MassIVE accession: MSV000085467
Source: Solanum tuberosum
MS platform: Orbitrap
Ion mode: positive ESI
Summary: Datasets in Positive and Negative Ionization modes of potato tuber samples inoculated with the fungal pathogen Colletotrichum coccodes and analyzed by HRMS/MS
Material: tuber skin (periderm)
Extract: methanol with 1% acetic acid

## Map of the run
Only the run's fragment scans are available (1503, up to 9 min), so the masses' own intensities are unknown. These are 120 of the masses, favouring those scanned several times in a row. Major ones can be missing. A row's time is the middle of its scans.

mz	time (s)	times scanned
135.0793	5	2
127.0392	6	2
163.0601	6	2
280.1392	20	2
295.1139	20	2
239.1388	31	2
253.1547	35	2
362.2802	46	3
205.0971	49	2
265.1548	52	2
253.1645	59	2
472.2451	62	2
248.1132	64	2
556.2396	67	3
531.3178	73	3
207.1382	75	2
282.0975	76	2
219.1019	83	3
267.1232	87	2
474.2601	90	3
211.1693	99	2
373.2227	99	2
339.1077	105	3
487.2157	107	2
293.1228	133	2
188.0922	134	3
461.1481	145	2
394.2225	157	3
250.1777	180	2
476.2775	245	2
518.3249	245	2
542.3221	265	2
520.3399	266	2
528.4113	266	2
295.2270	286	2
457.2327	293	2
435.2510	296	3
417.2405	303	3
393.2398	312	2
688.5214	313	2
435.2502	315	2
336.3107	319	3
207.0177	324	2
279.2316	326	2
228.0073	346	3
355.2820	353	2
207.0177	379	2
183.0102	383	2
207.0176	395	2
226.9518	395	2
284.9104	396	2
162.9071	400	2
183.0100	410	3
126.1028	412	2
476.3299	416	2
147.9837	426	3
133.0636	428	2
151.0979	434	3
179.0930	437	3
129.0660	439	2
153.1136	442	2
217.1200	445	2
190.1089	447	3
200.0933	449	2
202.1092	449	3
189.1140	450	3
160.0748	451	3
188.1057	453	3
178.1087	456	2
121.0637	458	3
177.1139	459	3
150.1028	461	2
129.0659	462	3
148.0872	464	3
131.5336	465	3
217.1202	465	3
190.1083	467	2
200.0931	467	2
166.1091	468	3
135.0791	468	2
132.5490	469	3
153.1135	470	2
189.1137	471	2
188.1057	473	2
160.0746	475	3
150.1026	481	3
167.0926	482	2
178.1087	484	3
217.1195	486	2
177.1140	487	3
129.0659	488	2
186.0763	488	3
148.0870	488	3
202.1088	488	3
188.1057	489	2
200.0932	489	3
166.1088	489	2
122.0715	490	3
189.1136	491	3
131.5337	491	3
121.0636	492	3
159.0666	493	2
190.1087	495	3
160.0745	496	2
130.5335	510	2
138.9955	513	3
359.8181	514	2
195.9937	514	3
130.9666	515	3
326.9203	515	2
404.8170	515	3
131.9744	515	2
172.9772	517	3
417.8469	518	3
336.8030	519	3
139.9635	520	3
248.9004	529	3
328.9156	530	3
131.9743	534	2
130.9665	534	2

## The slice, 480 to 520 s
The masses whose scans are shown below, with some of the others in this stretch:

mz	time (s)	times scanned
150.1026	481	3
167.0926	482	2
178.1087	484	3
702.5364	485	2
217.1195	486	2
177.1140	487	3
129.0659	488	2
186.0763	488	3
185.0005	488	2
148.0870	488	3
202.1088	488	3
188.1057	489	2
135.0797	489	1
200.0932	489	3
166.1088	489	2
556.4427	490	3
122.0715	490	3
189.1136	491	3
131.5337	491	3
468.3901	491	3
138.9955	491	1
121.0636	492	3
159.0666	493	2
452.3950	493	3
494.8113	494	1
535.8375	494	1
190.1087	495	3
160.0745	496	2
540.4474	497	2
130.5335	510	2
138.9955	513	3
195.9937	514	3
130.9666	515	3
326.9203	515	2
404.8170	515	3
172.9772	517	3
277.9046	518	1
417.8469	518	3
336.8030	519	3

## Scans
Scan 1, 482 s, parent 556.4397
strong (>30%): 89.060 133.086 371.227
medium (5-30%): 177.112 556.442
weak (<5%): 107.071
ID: [M+NH4]+ of C28H58O9; probably Octaethylene glycol monododecyl ether, CCCCCCCCCCCCOCCOCCOCCOCCOCCOCCOCCOCCO or a near isomer. (p = 0.74). Class: Organooxygen compounds.
Assigned peaks:
  89.060 C4H9O2+
  107.071 C4H11O3+
  133.086 C6H13O3+
  177.112 C8H17O4+
  371.227 C16H35O9+
  556.442 C28H62NO9+ precursor

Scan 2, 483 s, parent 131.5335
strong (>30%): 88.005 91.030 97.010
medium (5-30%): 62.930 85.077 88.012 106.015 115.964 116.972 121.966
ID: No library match. Formula: undetermined.

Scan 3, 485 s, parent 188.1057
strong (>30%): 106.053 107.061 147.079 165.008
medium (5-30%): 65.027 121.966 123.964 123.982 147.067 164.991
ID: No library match. Formula: undetermined.

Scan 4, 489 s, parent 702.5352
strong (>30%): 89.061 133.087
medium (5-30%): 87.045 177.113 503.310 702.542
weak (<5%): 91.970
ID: Best ion formula, uncertain: C35H76NO12+. (p = 0.58).
Ranked candidates for C35H72O12 [M+NH4]+:
  CCCCCCCCCCCCCOCCOCCOCCOCCOCCOCCOCCOCCOCCOCCOCCO: 0.41
  something else: 0.59
Assigned peaks:
  87.045 C4H7O2+
  89.061 C4H9O2+
  133.087 C6H13O3+
  177.113 C8H17O4+
  503.310 C22H47O12+
  702.542 C35H76NO12+ precursor

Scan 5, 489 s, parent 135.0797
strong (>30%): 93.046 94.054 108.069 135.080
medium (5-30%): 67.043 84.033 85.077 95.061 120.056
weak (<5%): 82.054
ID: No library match. Formula: undetermined. Mass differences fit HCN to 108.069. Small ions: 95.061 C5H7N2+.

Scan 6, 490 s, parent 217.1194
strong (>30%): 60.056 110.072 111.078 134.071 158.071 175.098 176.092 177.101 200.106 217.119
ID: Best ion formula, uncertain: C10H13N6+. This scan alone may not settle the call. (p = 0.76).
Assigned peaks:
  110.072 C5H8N3+
  134.071 C7H8N3+ (loss of C3H5N3)
  158.071 C9H8N3+ (loss of CH5N3)
  175.098 C9H11N4+ (loss of CH2N2)
  177.101 C8H11N5+•
  217.119 C10H13N6+ precursor

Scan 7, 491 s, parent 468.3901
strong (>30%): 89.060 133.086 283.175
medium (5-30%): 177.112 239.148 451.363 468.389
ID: Likely formula C24H50O7 ([M+NH4]+, ion C24H54NO7+). (p = 0.84).
Ranked candidates for C24H50O7 [M+NH4]+:
  Hexaethylene glycol monododecyl ether, CCCCCCCCCCCCOCCOCCOCCOCCOCCOCCO: 0.38
  CCCCCCCCCCC(C)OCCOCCOCCOCCOCCOCCO (in silico): 0.05
  something else: 0.57
Assigned peaks:
  283.175 C12H27O7+
  451.363 C24H51O7+ (loss of NH3)
  468.389 C24H54NO7+ precursor

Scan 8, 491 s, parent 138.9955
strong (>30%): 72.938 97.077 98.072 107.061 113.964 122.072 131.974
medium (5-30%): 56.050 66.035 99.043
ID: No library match. Formula: undetermined.

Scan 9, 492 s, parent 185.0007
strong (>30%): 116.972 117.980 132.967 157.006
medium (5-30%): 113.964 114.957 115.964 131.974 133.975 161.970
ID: Reads as inorganic or metal-containing ion. (p = 0.80)

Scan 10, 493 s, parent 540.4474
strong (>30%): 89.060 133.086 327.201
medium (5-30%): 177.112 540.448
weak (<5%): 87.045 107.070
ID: [M+NH4]+ of C28H58O8; a weak lead is CCCCCCCCCCCCCCOCCOCCOCCOCCOCCOCCOCCO or something close to it. (p = 0.61).
Assigned peaks:
  87.045 C4H7O2+
  107.070 C4H11O3+
  327.201 C14H31O8+
  540.448 C28H62NO8+ precursor

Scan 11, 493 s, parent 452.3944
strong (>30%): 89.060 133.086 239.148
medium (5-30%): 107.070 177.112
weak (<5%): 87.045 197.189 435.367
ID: [M+NH4]+ of C24H50O6; probably CCCCCCCCCCCCCCOCCOCCOCCOCCOCCO or a near isomer. (p = 0.75).
Assigned peaks:
  87.045 C4H7O2+
  107.070 C4H11O3+
  239.148 C10H23O6+
  435.367 C24H51O6+ (loss of NH3)

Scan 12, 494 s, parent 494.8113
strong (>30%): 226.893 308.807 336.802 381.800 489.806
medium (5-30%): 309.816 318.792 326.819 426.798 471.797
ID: Reads as inorganic or metal-containing ion. (p = 0.80)

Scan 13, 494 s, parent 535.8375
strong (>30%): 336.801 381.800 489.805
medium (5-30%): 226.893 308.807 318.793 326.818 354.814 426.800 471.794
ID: Reads as inorganic or metal-containing ion. (p = 0.80)

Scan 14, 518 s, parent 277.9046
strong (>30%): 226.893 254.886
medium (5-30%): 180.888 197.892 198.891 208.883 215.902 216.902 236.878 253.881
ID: Reads as inorganic or metal-containing ion. (p = 0.80)

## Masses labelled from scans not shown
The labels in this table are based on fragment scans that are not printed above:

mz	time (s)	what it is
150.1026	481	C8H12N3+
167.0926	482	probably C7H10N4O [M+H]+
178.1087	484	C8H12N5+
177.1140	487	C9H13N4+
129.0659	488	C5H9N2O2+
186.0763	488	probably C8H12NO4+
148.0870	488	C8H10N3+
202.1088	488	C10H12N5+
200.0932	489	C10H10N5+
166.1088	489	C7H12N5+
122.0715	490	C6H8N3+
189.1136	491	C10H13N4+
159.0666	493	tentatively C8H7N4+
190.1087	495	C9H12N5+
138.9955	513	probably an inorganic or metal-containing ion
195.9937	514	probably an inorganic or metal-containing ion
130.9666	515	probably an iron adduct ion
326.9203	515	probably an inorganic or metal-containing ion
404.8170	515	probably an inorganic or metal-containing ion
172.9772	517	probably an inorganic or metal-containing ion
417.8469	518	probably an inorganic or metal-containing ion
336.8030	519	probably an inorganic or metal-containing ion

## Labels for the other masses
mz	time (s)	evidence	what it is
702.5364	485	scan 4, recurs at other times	tentatively C35H76NO12+ (perhaps background, or a peak's tail)
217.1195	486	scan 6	tentatively C10H13N6+
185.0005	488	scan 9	probably an inorganic or metal-containing ion
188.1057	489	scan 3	unassigned
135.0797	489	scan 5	unassigned
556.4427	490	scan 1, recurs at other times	likely Octaethylene glycol monododecyl ether or an isomer, C28H58O9 [M+NH4]+, usually a lab contaminant (perhaps background, or a peak's tail)
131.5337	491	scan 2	unassigned
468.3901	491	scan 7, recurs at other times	probably C24H50O7 [M+NH4]+ (perhaps background, or a peak's tail)
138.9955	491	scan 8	unassigned
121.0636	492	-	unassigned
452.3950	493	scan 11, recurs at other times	likely CCCCCCCCCCCCCCOCCOCCOCCOCCOCCO or an isomer, C24H50O6 [M+NH4]+, usually a lab contaminant (perhaps background, or a peak's tail)
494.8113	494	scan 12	probably an inorganic or metal-containing ion
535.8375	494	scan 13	probably an inorganic or metal-containing ion
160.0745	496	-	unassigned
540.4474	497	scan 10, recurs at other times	tentatively CCCCCCCCCCCCCCOCCOCCOCCOCCOCCOCCOCCO or an isomer, C28H58O8 [M+NH4]+, usually a lab contaminant (perhaps background, or a peak's tail)
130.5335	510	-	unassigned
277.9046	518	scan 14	probably an inorganic or metal-containing ion